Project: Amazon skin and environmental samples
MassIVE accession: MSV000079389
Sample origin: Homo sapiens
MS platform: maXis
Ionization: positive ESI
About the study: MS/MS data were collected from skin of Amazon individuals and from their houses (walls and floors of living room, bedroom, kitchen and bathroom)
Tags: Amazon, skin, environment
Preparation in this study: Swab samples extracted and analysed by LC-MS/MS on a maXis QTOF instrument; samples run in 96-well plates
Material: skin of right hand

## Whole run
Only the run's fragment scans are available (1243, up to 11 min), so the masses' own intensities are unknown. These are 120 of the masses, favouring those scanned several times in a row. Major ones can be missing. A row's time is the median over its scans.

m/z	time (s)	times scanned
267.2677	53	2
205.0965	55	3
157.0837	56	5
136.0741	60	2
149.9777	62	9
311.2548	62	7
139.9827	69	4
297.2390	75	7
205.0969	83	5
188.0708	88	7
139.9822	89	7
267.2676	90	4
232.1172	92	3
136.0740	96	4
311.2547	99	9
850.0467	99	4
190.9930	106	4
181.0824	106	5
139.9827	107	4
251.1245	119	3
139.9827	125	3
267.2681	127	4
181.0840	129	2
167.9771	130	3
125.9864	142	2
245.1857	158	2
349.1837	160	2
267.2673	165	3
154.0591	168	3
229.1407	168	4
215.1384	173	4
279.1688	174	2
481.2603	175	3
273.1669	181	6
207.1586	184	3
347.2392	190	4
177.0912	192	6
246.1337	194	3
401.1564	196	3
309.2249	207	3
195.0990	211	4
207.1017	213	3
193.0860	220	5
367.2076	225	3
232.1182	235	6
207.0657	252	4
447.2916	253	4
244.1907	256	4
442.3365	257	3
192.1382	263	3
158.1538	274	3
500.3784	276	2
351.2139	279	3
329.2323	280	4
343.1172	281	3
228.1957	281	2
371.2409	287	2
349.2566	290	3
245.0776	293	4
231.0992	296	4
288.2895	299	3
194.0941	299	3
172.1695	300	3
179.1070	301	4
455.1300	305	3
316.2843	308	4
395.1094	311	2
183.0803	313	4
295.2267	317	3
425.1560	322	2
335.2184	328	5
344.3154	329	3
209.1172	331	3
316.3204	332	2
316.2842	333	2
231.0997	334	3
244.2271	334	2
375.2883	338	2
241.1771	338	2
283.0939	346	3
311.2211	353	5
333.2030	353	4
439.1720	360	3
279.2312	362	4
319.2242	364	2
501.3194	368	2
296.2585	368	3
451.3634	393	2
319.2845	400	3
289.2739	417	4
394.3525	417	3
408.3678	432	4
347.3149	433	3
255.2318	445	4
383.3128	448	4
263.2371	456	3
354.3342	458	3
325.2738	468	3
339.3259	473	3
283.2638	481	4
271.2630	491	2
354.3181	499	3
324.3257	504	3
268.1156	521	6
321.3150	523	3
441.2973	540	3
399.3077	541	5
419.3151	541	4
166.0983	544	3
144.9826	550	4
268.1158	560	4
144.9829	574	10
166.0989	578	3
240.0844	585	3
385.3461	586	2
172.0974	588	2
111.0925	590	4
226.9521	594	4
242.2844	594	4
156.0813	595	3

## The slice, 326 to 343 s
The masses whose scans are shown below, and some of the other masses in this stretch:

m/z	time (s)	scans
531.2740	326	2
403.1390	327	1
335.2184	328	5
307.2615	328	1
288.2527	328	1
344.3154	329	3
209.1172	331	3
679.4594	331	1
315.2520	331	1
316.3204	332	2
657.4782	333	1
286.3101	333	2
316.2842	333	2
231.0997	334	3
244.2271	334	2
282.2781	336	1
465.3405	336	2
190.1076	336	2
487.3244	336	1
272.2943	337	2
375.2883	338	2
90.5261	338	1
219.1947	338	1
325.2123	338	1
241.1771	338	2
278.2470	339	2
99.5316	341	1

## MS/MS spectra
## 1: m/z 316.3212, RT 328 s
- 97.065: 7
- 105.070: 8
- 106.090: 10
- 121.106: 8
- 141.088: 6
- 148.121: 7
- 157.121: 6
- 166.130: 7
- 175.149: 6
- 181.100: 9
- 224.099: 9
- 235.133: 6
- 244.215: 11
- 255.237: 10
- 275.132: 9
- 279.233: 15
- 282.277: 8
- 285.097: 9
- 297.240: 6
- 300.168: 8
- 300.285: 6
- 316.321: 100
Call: Ion formula probably C19H42NO2+.

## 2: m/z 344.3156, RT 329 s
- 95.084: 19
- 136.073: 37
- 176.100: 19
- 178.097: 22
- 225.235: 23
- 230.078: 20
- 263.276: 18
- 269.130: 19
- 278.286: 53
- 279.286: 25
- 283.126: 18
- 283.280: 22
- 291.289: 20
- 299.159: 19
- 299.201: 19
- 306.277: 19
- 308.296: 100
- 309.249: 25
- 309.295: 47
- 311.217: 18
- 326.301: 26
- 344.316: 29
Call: Ion formula probably C20H42NO3+. This scan alone may not settle the call. Much of the strong signal is not assigned to this ion.

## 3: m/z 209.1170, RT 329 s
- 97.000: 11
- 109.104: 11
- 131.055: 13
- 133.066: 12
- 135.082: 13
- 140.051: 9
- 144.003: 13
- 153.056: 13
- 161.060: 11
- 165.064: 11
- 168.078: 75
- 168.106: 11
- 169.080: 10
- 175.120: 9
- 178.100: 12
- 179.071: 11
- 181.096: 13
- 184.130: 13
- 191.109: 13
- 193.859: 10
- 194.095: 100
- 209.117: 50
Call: Ion C12H17O3+, likely [M+H]+ of C12H16O3; structure open.
Candidates for C12H16O3 [M+H]+, with the chance of each: Elemicin, C=CCc1cc(OC)c(OC)c(OC)c1, p=23%; alpha-Asarone, CC=Cc1cc(OC)c(OC)cc1OC, p=12%; Isoelemicin, CC=Cc1cc(OC)c(OC)c(OC)c1, p=12%; 1,3,5-trimethoxy-2-prop-2-enylbenzene, C=CCc1c(OC)cc(OC)cc1OC, p=5%; none of these, p=48%
Peak assignments: 133.066 = C9H9O+; 161.060 = C10H9O2+; 168.078 = C9H12O3+•; 179.071 = C10H11O3+; 194.095 = C11H14O3+•; 209.117 = precursor

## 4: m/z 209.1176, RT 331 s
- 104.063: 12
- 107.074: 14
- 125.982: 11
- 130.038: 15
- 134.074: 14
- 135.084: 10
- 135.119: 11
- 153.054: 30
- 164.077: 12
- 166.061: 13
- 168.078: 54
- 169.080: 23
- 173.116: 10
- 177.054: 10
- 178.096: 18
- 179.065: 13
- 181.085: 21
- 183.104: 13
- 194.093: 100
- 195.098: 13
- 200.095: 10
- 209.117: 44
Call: The ion is C12H17O3+. Likely class: Phenol ethers.
Candidates for C12H16O3 [M+H]+, with the chance of each: Elemicin, C=CCc1cc(OC)c(OC)c(OC)c1, p=23%; gamma-Asarone, C=CCc1cc(OC)c(OC)cc1OC, p=13%; alpha-Asarone, CC=Cc1cc(OC)c(OC)cc1OC, p=11%; Isoelemicin, CC=Cc1cc(OC)c(OC)c(OC)c1, p=10%; none of these, p=43%
Peak assignments: 153.054 = C8H9O3+; 168.078 = C9H12O3+•; 181.085 = C10H13O3+; 194.093 = C11H14O3+•; 209.117 = precursor

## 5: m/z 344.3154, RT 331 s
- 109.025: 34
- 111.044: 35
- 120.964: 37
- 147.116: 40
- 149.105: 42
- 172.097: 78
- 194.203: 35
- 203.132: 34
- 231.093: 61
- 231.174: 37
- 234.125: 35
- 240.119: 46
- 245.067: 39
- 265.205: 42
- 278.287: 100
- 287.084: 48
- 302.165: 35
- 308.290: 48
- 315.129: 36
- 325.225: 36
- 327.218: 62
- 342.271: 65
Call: Ion formula probably C20H42NO3+. Much of the strong signal is not assigned to this ion.

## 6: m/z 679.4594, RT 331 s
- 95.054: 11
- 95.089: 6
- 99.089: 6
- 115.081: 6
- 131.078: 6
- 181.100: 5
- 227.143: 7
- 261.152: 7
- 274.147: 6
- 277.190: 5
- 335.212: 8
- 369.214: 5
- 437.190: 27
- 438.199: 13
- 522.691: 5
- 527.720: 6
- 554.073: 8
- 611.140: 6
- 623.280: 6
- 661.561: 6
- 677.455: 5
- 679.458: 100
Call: Ion formula probably C33H68NaO12+. This ion alone may not settle the call.

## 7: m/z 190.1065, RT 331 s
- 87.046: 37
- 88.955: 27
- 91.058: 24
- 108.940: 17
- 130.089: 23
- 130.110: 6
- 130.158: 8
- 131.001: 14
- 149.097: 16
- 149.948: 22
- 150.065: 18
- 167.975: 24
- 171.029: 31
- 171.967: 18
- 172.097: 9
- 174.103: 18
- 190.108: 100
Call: Ion formula probably C8H16NO4+. This scan alone may not settle the call. Much of the strong signal is not assigned to this ion.

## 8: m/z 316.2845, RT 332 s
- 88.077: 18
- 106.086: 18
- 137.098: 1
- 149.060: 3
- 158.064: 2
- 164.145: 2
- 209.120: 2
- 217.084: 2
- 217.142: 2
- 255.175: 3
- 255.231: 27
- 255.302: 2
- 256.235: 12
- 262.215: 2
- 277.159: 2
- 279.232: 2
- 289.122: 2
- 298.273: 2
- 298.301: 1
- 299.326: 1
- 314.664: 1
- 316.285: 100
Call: Ion C18H38NO3+, likely [M+H]+ of C18H37NO3; structure open.
Candidates for C18H37NO3 [M+H]+, with the chance of each: N,N-bis(2-hydroxyethyl)tetradecanamide, CCCCCCCCCCCCCC(=O)N(CCO)CCO, p=38%; none of these, p=62%
Peak assignments: 88.077 = C4H10NO+; 106.086 = C4H12NO2+; 255.231 = C16H31O2+; 298.273 = C18H36NO2+; 316.285 = precursor

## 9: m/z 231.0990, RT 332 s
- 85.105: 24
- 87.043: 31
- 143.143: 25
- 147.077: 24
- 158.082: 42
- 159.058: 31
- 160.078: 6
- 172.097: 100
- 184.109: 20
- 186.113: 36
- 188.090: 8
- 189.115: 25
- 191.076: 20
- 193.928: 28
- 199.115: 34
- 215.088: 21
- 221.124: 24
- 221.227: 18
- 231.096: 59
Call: Comes out with scan 3, and the two masses fit one molecule, C12H16O3, as [M+H]+ there and [M+Na]+ here. Without that clue: Fragments with one fitting formula: 158.082 C7H12NO3+, 87.043 C4H7O2+.

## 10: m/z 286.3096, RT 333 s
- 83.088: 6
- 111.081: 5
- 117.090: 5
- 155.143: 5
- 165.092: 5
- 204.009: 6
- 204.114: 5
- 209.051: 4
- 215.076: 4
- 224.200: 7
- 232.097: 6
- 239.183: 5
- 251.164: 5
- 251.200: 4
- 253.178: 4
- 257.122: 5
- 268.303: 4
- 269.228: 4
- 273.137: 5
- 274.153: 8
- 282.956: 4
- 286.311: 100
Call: Not annotated.

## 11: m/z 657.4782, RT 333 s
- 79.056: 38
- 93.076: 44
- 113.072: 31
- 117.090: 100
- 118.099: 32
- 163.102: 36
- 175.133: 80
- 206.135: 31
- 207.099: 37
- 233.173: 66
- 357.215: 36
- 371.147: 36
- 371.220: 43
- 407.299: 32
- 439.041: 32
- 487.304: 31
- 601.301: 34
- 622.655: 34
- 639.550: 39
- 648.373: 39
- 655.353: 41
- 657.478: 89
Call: Ion formula probably C33H69O12+. This scan alone may not settle the call. Much of the strong signal is not assigned to this ion.

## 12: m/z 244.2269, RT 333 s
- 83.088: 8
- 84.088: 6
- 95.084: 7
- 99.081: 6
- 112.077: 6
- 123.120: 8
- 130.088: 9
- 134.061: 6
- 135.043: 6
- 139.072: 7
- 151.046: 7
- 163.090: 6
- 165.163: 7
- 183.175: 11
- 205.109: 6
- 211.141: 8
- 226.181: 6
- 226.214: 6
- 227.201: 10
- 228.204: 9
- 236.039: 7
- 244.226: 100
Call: The ion is C14H30NO2+.

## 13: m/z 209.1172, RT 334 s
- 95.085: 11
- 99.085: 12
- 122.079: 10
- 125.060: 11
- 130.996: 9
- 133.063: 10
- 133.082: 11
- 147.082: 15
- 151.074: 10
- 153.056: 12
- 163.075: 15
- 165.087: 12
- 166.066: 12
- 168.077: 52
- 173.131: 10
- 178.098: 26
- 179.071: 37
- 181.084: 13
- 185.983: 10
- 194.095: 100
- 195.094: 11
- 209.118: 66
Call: The ion is C12H17O3+. This scan alone may not settle the call.
Candidates for C12H16O3 [M+H]+, with the chance of each: Elemicin, C=CCc1cc(OC)c(OC)c(OC)c1, p=21%; Isoelemicin, CC=Cc1cc(OC)c(OC)c(OC)c1, p=9%; gamma-Asarone, C=CCc1cc(OC)c(OC)cc1OC, p=7%; alpha-Asarone, CC=Cc1cc(OC)c(OC)cc1OC, p=7%; 1,3,5-trimethoxy-2-prop-2-enylbenzene, C=CCc1c(OC)cc(OC)cc1OC, p=5%; none of these, p=51%
Peak assignments: 95.085 = C7H11+; 125.060 = C7H9O2+; 163.075 = C10H11O2+; 178.098 = C11H14O2+•; 179.071 = C10H11O3+; 194.095 = C11H14O3+•; 209.118 = precursor

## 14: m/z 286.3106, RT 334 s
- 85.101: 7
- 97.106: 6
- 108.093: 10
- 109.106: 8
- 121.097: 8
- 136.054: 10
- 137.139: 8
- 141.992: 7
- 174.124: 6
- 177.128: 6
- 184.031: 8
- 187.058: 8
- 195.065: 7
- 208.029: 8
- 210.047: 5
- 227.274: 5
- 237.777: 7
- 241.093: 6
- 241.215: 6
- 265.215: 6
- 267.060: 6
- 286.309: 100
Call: Fragments with one fitting formula: 85.101 C6H13+.

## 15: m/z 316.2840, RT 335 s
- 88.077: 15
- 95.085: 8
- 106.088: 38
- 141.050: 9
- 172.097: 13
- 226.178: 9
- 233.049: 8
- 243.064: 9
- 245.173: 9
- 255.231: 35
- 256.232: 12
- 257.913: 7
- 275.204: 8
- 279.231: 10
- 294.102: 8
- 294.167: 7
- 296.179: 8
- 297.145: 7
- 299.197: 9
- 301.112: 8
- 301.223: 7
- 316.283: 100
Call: Ion formula probably C18H38NO3+.

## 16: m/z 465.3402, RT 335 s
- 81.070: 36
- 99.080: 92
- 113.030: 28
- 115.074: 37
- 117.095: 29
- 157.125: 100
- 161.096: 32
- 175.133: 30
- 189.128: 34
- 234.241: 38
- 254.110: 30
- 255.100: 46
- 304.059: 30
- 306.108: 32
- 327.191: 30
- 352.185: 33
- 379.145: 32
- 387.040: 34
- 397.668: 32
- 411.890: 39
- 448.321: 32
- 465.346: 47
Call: Ion formula probably C24H49O8+. This scan alone may not settle the call. Much of the strong signal is not assigned to this ion.

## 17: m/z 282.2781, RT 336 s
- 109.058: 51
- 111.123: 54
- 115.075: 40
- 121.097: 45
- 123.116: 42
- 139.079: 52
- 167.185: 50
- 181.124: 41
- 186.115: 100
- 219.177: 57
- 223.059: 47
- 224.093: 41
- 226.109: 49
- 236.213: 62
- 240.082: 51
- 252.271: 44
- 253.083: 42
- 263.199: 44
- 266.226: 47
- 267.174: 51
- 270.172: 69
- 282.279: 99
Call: Ion formula probably C18H36NO+. This scan alone may not settle the call. Much of the strong signal is not assigned to this ion.

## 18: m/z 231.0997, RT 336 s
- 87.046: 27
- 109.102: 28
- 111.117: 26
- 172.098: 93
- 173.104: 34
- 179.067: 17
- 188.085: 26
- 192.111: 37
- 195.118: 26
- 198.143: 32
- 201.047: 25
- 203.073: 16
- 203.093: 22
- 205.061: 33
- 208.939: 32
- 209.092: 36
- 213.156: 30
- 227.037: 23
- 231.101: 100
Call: Elutes with scan 3, and the two masses fit one molecule, C12H16O3, as [M+H]+ there and [M+Na]+ here. Going by this scan only: Fragments with one fitting formula: 111.117 C8H15+, 109.102 C8H13+.

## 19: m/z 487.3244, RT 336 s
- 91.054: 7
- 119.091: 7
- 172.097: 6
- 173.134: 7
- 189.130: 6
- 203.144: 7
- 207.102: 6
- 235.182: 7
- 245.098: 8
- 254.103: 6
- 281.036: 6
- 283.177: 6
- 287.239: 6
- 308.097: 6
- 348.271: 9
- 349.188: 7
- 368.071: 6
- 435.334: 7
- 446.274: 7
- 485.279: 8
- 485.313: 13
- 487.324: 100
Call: Ion formula probably C24H48NaO8+. This ion alone may not settle the call.

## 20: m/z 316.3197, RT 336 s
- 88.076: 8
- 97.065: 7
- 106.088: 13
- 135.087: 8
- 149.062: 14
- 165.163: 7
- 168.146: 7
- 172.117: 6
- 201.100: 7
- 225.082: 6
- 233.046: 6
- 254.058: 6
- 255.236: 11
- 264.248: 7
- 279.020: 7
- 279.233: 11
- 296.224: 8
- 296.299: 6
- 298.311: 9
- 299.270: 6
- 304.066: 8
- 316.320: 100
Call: Ion formula probably C19H42NO2+. This scan alone may not settle the call.

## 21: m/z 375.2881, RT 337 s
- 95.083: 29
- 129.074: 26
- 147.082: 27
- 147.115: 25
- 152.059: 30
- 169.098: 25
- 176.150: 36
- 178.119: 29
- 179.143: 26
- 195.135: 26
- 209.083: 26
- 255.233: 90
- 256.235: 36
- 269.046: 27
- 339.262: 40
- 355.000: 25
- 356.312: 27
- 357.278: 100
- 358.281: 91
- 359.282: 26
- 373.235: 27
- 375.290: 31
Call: Ion formula probably C24H39O3+. This scan alone may not settle the call. Much of the strong signal is not assigned to this ion.

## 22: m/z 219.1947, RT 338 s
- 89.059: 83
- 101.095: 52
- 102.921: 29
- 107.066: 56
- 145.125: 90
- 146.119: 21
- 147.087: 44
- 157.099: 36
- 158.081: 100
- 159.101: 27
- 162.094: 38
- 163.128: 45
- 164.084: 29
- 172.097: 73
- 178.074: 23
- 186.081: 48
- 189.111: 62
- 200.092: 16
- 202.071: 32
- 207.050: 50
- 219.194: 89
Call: Ion formula probably C12H27O3+. This scan alone may not settle the call. Much of the strong signal is not assigned to this ion.

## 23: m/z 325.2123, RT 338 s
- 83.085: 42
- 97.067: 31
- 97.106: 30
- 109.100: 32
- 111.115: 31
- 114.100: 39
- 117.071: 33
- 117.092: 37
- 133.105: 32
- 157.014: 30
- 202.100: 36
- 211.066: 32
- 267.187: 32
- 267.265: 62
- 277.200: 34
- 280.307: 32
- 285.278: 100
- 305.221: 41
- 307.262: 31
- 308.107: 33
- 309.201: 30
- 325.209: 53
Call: Fragments with one fitting formula: 117.071 C9H9+, 83.085 C6H11+.

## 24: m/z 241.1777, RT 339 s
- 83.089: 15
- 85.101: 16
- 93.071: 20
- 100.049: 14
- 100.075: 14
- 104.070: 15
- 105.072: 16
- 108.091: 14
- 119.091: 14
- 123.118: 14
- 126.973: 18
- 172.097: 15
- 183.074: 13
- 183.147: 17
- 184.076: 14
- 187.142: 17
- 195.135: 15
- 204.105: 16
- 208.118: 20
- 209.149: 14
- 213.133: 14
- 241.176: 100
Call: Neutral losses: C2H6O to 195.135. Fragments with one fitting formula: 85.101 C6H13+.

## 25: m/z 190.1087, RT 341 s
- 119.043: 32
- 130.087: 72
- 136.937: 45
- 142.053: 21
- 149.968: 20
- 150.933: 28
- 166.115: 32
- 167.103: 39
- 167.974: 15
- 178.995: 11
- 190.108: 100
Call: Ion formula probably C8H16NO4+. This scan alone may not settle the call. Much of the strong signal is not assigned to this ion.

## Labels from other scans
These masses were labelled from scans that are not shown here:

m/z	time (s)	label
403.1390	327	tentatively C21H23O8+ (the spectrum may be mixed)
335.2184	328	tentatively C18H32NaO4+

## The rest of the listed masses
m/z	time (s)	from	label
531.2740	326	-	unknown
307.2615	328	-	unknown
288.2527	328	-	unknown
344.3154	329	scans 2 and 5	tentatively C20H42NO3+ (the spectrum may be mixed)
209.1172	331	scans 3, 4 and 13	probably C12H16O3 [M+H]+
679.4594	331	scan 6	tentatively C33H68NaO12+
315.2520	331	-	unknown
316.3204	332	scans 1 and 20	tentatively C19H42NO2+
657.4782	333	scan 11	tentatively C33H69O12+ (the spectrum may be mixed)
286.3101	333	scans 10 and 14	unknown
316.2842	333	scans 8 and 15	probably C18H37NO3 [M+H]+
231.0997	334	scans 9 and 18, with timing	probably [M+Na]+ of the molecule that gives 209.1172 (C12H16O3)
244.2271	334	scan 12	probably C14H30NO2+
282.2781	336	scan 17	tentatively C18H36NO+ (the spectrum may be mixed)
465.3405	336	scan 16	tentatively C24H49O8+ (the spectrum may be mixed)
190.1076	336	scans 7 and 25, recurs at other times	tentatively C8H16NO4+ (the spectrum may be mixed) (perhaps background, or a peak's tail)
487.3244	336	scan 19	tentatively C24H48NaO8+
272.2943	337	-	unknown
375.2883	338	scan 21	tentatively C24H39O3+ (the spectrum may be mixed)
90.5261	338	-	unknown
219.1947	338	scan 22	tentatively C12H27O3+ (the spectrum may be mixed)
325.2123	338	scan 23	unknown
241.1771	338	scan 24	unknown
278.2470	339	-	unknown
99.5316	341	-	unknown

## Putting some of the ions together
- At 331 s, 2 masses probably come from one molecule, C12H16O3: 209.1172 [M+H]+ and 231.0997 [M+Na]+.